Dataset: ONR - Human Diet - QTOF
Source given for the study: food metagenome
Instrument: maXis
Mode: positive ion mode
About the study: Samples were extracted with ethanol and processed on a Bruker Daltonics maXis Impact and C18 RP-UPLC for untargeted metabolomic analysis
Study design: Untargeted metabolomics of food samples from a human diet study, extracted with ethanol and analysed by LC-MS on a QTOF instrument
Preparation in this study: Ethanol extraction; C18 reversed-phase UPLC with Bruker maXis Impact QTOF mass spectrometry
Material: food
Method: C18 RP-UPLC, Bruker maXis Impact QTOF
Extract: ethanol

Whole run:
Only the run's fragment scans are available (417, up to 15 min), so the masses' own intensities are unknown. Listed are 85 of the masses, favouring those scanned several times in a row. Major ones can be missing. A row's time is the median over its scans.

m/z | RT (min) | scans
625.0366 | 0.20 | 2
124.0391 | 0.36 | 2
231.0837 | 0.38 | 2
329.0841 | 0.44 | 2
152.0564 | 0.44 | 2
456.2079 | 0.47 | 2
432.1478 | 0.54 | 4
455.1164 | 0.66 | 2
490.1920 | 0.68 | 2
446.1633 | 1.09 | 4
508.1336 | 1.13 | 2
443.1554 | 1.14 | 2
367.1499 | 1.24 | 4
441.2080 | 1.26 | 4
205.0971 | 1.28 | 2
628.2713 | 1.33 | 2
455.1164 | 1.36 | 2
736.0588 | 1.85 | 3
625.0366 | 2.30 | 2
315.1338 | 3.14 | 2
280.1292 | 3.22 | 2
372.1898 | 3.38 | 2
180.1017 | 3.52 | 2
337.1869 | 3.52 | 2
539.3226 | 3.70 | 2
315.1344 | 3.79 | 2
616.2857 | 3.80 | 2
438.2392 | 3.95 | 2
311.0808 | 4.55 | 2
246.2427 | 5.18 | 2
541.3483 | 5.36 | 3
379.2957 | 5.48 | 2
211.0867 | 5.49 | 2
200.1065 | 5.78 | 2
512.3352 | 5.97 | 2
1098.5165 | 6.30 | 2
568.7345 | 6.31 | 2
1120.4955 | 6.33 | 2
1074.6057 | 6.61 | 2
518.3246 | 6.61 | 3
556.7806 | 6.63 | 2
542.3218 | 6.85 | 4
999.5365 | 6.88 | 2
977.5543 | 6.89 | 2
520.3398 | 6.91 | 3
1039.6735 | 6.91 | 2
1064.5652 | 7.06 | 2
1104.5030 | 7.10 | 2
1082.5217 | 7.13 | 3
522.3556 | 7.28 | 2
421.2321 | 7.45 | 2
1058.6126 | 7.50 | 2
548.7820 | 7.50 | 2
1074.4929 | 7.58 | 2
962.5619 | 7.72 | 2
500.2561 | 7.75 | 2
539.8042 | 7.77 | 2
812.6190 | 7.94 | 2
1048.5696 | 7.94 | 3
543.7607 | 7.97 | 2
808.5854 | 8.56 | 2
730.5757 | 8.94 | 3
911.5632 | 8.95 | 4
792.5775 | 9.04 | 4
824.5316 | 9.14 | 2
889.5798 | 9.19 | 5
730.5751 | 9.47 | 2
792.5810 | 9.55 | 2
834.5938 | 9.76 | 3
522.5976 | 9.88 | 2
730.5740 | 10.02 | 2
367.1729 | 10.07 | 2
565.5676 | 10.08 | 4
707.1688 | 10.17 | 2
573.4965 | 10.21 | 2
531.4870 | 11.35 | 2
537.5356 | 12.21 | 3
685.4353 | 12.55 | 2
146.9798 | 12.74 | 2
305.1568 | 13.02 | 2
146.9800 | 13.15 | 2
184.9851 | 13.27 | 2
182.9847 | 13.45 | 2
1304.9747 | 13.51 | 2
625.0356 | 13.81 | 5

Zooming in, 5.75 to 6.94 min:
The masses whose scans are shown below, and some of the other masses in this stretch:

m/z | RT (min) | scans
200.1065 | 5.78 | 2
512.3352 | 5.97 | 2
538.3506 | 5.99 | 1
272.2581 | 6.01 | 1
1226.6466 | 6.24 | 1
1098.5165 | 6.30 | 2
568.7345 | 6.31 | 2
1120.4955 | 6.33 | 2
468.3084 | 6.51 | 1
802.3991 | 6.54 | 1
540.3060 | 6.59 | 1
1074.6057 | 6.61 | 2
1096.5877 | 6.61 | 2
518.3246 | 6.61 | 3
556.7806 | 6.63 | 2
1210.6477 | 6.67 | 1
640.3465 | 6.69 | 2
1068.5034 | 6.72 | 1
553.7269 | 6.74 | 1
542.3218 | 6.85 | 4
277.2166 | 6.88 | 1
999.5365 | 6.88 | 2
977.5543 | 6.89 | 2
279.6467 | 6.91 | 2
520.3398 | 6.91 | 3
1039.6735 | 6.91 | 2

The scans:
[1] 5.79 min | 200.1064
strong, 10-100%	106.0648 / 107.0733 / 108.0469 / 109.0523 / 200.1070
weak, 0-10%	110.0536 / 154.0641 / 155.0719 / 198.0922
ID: Tentatively 3-(4-methylanilino)phenol, Cc1ccc(Nc2cccc(O)c2)cc1 or a related isomer (C13H13NO, [M+H]+). (p = 0.50). Likely class: Benzene and substituted derivatives.
Fragment ions: 200.1070 = C13H14NO+ precursor; 154.0641 = C11H8N+ (loss of C2H6O); 109.0523 = C6H7NO+•; 107.0733 = C7H9N+•; 106.0648 = C7H8N+ (loss of C6H6O)

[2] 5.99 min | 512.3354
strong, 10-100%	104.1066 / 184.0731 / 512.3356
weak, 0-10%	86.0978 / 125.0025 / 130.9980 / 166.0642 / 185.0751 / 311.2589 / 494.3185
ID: Tentatively the lipid LPC 16:0;O (C24H50NO8P, [M+H]+). (p = 0.96).
Fragment ions: 512.3356 = C24H51NO8P+ precursor; 311.2589 = C19H35O3+; 184.0731 = C5H15NO4P+; 166.0642 = C12H8N+; 130.9980 = C4H3O5+; 104.1066 = C5H14NO+

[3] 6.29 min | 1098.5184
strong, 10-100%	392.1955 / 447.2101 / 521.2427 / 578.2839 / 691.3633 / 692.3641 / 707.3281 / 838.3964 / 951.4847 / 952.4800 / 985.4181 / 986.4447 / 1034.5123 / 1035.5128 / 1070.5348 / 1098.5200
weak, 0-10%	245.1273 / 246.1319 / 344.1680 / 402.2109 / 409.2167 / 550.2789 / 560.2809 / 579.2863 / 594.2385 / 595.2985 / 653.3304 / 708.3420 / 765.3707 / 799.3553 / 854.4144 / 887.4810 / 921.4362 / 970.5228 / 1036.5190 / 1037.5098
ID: Tentatively CCC(C)C1NC(=O)C(Cc2c[nH]c3ccccc23)NC(=O)C(Cc2ccccc2)NC(=O)C(Cc2ccccc2)NC(=O)C2CCCN2C(=O)C(CC[S+](C)[O-])NC(=O)C(CC(C)C)NC(=O)C(CC[S+](C)[O-])NC1=O or a related isomer (C56H75N9O10S2, [M+H]+). (p = 0.51). Likely class: Carboxylic acids and derivatives.
Fragment ions: 1098.5200 = C56H76N9O10S2+ precursor; 1035.5128 = C56H73N7O10S+•; 985.4181 = C51H65N6O10S2+ (loss of C5H11N3); 245.1273 = C14H17N2O2+
Structure candidates for C56H75N9O10S2 [M+H]+, most likely first: CCC(C)C1NC(=O)C(Cc2c[nH]c3ccccc23)NC(=O)C(Cc2ccccc2)NC(=O)C(Cc2ccccc2)NC(=O)C2CCCN2C(=O)C(CC[S+](C)[O-])NC(=O)C(CC(C)C)NC(=O)C(CC[S+](C)[O-])NC1=O, p=0.41; Cyclolinopeptide G, CCC(C)C1NC(=O)C(Cc2c[nH]c3ccccc23)NC(=O)C(Cc2ccccc2)NC(=O)C(Cc2ccccc2)NC(=O)C2CCCN2C(=O)C(CC[S+](C)[O-])NC(=O)C(C(C)CC)NC(=O)C(CC[S+](C)[O-])NC1=O, p=0.21; something else, p=0.38

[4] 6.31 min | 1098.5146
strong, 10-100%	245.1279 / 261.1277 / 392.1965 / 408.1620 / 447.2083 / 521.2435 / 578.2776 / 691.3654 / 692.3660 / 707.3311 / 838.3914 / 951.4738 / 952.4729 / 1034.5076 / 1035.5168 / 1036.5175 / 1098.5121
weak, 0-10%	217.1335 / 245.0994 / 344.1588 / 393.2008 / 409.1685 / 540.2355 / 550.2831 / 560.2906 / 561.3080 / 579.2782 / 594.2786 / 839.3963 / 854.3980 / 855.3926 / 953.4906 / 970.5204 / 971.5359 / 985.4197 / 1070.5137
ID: Composition C56H76N9O10S2+; not identified further. (p = 0.92). Likely class: Carboxylic acids and derivatives.
Fragment ions: 1098.5121 = C56H76N9O10S2+ precursor; 1070.5137 = C55H76N9O9S2+ (loss of CO); 985.4197 = C51H65N6O10S2+ (loss of C5H11N3); 971.5359 = C55H71N8O8+ (loss of CH5NO2S2); 261.1277 = C19H17O+; 217.1335 = C13H17N2O+

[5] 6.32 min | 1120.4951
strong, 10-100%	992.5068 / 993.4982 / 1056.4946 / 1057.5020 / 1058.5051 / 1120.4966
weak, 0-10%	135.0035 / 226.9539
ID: Comes out with scan 3, and together they fit one molecule, C56H75N9O10S2, as [M+H]+ there and [M+Na]+ here. Tentatively CCC(C)C1NC(=O)C(Cc2c[nH]c3ccccc23)NC(=O)C(Cc2ccccc2)NC(=O)C(Cc2ccccc2)NC(=O)C2CCCN2C(=O)C(CC[S+](C)[O-])NC(=O)C(CC(C)C)NC(=O)C(CC[S+](C)[O-])NC1=O or a related isomer (C56H75N9O10S2, [M+Na]+). (p = 0.52). Likely class: Carboxylic acids and derivatives.
Fragment ions: 1120.4966 = C56H75N9NaO10S2+ precursor; 1058.5051 = C56H73N7NaO10S+ (loss of H2N2S)
Structure candidates for C56H75N9O10S2 [M+Na]+, most likely first: CCC(C)C1NC(=O)C(Cc2c[nH]c3ccccc23)NC(=O)C(Cc2ccccc2)NC(=O)C(Cc2ccccc2)NC(=O)C2CCCN2C(=O)C(CC[S+](C)[O-])NC(=O)C(CC(C)C)NC(=O)C(CC[S+](C)[O-])NC1=O, p=0.20; Cyclolinopeptide G, CCC(C)C1NC(=O)C(Cc2c[nH]c3ccccc23)NC(=O)C(Cc2ccccc2)NC(=O)C(Cc2ccccc2)NC(=O)C2CCCN2C(=O)C(CC[S+](C)[O-])NC(=O)C(C(C)CC)NC(=O)C(CC[S+](C)[O-])NC1=O, p=0.04; something else, p=0.76

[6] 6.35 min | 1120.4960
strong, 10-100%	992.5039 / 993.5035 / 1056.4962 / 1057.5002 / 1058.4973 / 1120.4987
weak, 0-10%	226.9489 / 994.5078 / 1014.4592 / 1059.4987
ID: Appears at about the same time as scan 3, and together they fit one molecule, C56H75N9O10S2, as [M+H]+ there and [M+Na]+ here. Tentatively CCC(C)C1NC(=O)C(Cc2c[nH]c3ccccc23)NC(=O)C(Cc2ccccc2)NC(=O)C(Cc2ccccc2)NC(=O)C2CCCN2C(=O)C(CC[S+](C)[O-])NC(=O)C(CC(C)C)NC(=O)C(CC[S+](C)[O-])NC1=O or a related isomer (C56H75N9O10S2, [M+Na]+). (p = 0.52). Likely class: Carboxylic acids and derivatives.
Structure candidates for C56H75N9O10S2 [M+Na]+, most likely first: CCC(C)C1NC(=O)C(Cc2c[nH]c3ccccc23)NC(=O)C(Cc2ccccc2)NC(=O)C(Cc2ccccc2)NC(=O)C2CCCN2C(=O)C(CC[S+](C)[O-])NC(=O)C(CC(C)C)NC(=O)C(CC[S+](C)[O-])NC1=O, p=0.20; Cyclolinopeptide G, CCC(C)C1NC(=O)C(Cc2c[nH]c3ccccc23)NC(=O)C(Cc2ccccc2)NC(=O)C(Cc2ccccc2)NC(=O)C2CCCN2C(=O)C(CC[S+](C)[O-])NC(=O)C(C(C)CC)NC(=O)C(CC[S+](C)[O-])NC1=O, p=0.04; something else, p=0.76

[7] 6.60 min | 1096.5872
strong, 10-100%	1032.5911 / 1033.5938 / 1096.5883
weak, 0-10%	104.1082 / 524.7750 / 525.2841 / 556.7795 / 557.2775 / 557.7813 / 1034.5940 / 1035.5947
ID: Ion formula probably C56H83N9NaO10S+.

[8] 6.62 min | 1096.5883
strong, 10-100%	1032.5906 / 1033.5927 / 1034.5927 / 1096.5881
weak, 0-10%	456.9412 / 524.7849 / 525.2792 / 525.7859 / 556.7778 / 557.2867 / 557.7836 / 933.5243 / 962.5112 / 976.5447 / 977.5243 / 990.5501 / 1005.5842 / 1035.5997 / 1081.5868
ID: Ion formula probably C56H83N9NaO10S+.

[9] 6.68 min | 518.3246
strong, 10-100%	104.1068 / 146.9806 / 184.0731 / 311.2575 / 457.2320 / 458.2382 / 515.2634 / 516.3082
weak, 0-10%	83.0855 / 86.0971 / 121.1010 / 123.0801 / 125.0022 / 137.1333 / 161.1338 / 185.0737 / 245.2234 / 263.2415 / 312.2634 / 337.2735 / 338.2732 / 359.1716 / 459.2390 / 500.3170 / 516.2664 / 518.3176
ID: Ion C26H49NO7P+, likely [M+H]+ of C26H48NO7P; structure open. Some main peaks are unassigned, so the spectrum may be mixed.

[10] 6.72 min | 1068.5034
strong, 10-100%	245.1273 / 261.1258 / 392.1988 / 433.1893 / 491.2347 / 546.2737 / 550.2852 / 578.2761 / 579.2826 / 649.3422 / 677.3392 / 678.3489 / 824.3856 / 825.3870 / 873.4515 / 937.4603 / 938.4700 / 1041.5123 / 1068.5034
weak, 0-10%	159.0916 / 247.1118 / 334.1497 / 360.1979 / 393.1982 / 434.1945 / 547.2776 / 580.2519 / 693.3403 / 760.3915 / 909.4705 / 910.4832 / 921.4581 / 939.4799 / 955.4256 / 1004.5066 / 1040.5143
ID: Ion C55H74N9O9S2+, likely [M+H]+ of C55H73N9O9S2; structure open. (p = 0.83). Likely class: Carboxylic acids and derivatives.
Fragment ions: 1068.5034 = C55H74N9O9S2+ precursor; 955.4256 = C54H63N6O6S2+; 245.1273 = C14H17N2O2+; 159.0916 = C10H11N2+
Structure candidates for C55H73N9O9S2 [M+H]+, most likely first: Cyclolinopeptide I, CSCCC1NC(=O)C(C(C)C)NC(=O)C(Cc2c[nH]c3ccccc23)NC(=O)C(Cc2ccccc2)NC(=O)C(Cc2ccccc2)NC(=O)C2CCCN2C(=O)C(CC[S+](C)[O-])NC(=O)C(CC(C)C)NC1=O, p=0.27; CCC(C)C1NC(=O)C(CC[S+](C)[O-])NC(=O)C(C(C)C)NC(=O)C(Cc2c[nH]c3ccccc23)NC(=O)C(Cc2ccccc2)NC(=O)C(Cc2ccccc2)NC(=O)C2CCCN2C(=O)C(CCSC)NC1=O (in silico), p=0.11; CSCCC1N=C(O)C(CC(C)C)N=C(O)C(CC[S+](C)[O-])N=C(O)C(C(C)C)N=C(O)C(Cc2c[nH]c3ccccc23)N=C(O)C(Cc2ccccc2)N=C(O)C(Cc2ccccc2)N=C(O)C2CCCN2C1=O, p=0.04; something else, p=0.58

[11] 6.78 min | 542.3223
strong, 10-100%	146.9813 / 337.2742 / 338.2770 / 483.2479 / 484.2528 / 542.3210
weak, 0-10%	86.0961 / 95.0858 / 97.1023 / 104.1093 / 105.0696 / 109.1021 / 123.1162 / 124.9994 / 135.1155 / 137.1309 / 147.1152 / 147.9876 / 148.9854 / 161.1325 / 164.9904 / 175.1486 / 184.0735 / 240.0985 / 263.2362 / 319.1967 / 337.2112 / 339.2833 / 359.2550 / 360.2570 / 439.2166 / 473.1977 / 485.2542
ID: Ion C26H50NNaO7P+, likely [M+Na]+ of C26H50NO7P; structure open. (p = 1.00). Likely class: Glycerophospholipids.
Fragment ions: 542.3210 = C26H50NNaO7P+ precursor; 483.2479 = C23H41NaO7P+ (loss of C3H9N); 359.2550 = C21H36NaO3+ (loss of C5H14NO4P); 337.2742 = C21H37O3+; 146.9813 = C2H5NaO4P+; 86.0961 = C5H12N+

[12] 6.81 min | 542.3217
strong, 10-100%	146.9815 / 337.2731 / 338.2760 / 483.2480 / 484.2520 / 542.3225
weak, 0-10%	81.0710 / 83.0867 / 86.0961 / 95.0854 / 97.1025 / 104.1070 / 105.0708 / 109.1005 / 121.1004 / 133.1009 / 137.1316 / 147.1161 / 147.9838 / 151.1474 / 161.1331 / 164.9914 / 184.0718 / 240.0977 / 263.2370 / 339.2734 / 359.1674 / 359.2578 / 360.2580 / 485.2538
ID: Ion C26H50NNaO7P+, likely [M+Na]+ of C26H50NO7P; structure open. (p = 1.00). Likely class: Glycerophospholipids.
Fragment ions: 542.3225 = C26H50NNaO7P+ precursor; 483.2480 = C23H41NaO7P+ (loss of C3H9N); 359.2578 = C23H35O3+; 337.2731 = C21H37O3+; 164.9914 = C2H7NaO5P+; 146.9815 = C2H5NaO4P+; 86.0961 = C5H12N+

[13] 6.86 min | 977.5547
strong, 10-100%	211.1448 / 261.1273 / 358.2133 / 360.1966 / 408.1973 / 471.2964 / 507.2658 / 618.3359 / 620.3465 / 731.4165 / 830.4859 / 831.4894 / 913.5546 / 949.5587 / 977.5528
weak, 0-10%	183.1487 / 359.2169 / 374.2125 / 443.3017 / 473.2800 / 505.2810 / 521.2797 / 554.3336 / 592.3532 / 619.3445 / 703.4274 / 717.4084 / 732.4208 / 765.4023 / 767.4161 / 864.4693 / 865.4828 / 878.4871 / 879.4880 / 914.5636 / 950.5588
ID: Tentatively Cyclolinopeptide E, CCC(C)C1NC(=O)C(Cc2ccccc2)NC(=O)C(C(C)CC)NC(=O)C2CCCN2C(=O)C(Cc2ccccc2)NC(=O)C(C(C)C)NC(=O)C(C(C)CC)NC(=O)C(CC[S+](C)[O-])NC1=O or a related isomer (C51H76N8O9S, [M+H]+). (p = 0.52). Likely class: Carboxylic acids and derivatives.
Fragment ions: 977.5528 = C51H77N8O9S+ precursor; 949.5587 = C50H77N8O8S+ (loss of CO); 914.5636 = C50H74N8O8+•; 879.4880 = C46H69N7O8S+•; 865.4828 = C49H65N6O8+; 183.1487 = C10H19N2O+

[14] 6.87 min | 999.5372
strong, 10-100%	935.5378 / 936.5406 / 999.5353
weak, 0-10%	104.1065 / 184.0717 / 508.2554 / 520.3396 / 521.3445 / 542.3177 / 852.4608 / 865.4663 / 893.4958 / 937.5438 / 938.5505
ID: Comes out with scan 13, and the two masses fit one molecule, C51H76N8O9S, as [M+H]+ there and [M+Na]+ here. The ion is then C51H76N8NaO9S+.

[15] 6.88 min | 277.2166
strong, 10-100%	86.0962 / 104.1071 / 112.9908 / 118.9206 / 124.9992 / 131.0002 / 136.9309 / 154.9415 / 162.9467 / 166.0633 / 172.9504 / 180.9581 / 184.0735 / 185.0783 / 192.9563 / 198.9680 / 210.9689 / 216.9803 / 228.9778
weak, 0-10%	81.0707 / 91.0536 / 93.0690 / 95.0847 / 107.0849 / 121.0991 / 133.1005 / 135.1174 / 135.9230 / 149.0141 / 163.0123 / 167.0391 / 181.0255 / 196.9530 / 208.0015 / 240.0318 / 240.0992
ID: Small ions: 135.1174 C10H15+, 133.1005 C10H13+, 107.0849 C8H11+, 95.0847 C7H11+, 93.0690 C7H9+, 91.0536 C7H7+, 86.0962 C5H12N+.

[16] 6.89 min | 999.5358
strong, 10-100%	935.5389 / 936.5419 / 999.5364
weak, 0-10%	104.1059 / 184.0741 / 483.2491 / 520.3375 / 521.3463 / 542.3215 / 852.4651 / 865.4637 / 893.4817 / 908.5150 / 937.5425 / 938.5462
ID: Comes out with scan 13, and together they fit one molecule, C51H76N8O9S, as [M+H]+ there and [M+Na]+ here. The ion is then C51H76N8NaO9S+.

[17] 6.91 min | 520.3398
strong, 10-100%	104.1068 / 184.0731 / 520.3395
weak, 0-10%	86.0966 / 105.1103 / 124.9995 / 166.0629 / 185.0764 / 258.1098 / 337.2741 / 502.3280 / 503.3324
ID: Elutes with scan 11, and the two masses fit one molecule, C26H50NO7P, as [M+Na]+ there and [M+H]+ here. [M+H]+ of LPC 18:2, C26H50NO7P (rule-based lipid annotation).
Fragment ions: 520.3395 = C26H51NO7P+ precursor; 184.0731 = C5H15NO4P+; 124.9995 = C2H6O4P+; 104.1068 = C5H14NO+; 86.0966 = C5H12N+

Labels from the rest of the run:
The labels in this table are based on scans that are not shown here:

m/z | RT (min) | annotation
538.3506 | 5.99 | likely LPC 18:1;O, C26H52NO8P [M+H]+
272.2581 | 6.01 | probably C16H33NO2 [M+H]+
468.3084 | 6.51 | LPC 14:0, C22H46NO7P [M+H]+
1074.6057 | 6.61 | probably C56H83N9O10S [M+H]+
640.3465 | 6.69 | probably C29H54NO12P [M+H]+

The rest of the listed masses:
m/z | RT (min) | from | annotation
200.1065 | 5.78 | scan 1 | tentatively 3-(4-methylanilino)phenol or an isomer, C13H13NO [M+H]+
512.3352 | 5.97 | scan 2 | tentatively LPC 16:0;O, C24H50NO8P [M+H]+
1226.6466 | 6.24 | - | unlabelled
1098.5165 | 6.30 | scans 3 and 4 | tentatively CCC(C)C1NC(=O)C(Cc2c[nH]c3ccccc23)NC(=O)C(Cc2ccccc2)NC(=O)C(Cc2ccccc2)NC(=O)C2CCCN2C(=O)C(CC[S+](C)[O-])NC(=O)C(CC(C)C)NC(=O)C(CC[S+](C)[O-])NC1=O or an isomer, C56H75N9O10S2 [M+H]+
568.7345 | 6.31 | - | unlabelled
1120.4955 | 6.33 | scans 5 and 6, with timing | probably [M+Na]+ of the molecule that gives 1098.5165 (C56H75N9O10S2)
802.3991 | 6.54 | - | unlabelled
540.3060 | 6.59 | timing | probably [M+Na]+ of the molecule that gives 518.3246 (C26H48NO7P)
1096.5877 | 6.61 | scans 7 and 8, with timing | probably [M+Na]+ of the molecule that gives 1074.6057 (C56H83N9O10S)
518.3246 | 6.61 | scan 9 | probably C26H48NO7P [M+H]+ (the spectrum may be mixed)
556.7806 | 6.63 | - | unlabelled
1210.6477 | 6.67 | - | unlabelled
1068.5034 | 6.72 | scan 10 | probably C55H73N9O9S2 [M+H]+
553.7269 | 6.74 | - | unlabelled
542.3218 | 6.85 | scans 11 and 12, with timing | probably [M+Na]+ of the molecule that gives 520.3398 (LPC 18:2)
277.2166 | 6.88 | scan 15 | unlabelled
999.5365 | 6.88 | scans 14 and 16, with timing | probably [M+Na]+ of the molecule that gives 977.5543 (tentatively Cyclolinopeptide E or an isomer)
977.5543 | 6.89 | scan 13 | tentatively Cyclolinopeptide E or an isomer, C51H76N8O9S [M+H]+
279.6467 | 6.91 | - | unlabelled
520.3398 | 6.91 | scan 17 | LPC 18:2, C26H50NO7P [M+H]+
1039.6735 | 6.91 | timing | probably [2M+H]+ of the molecule that gives 520.3398 (LPC 18:2)

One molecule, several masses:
- At 6.30 min, 2 masses probably come from one molecule, tentatively CCC(C)C1NC(=O)C(Cc2c[nH]c3ccccc23)NC(=O)C(Cc2ccccc2)NC(=O)C(Cc2ccccc2)NC(=O)C2CCCN2C(=O)C(CC[S+](C)[O-])NC(=O)C(CC(C)C)NC(=O)C(CC[S+](C)[O-])NC1=O or an isomer (C56H75N9O10S2): 1098.5165 [M+H]+ and 1120.4955 [M+Na]+.
- At 6.61 min, 2 masses probably come from one molecule, C56H83N9O10S: 1074.6057 [M+H]+ and 1096.5877 [M+Na]+.
- At 6.61 min, 2 masses probably come from one molecule, C26H48NO7P: 518.3246 [M+H]+ and 540.3060 [M+Na]+.
- At 6.89 min, 2 masses probably come from one molecule, tentatively Cyclolinopeptide E or an isomer (C51H76N8O9S): 977.5543 [M+H]+ and 999.5365 [M+Na]+.
- At 6.91 min, 3 masses probably come from one molecule, LPC 18:2 (C26H50NO7P): 520.3398 [M+H]+, 542.3218 [M+Na]+ and 1039.6735 [2M+H]+.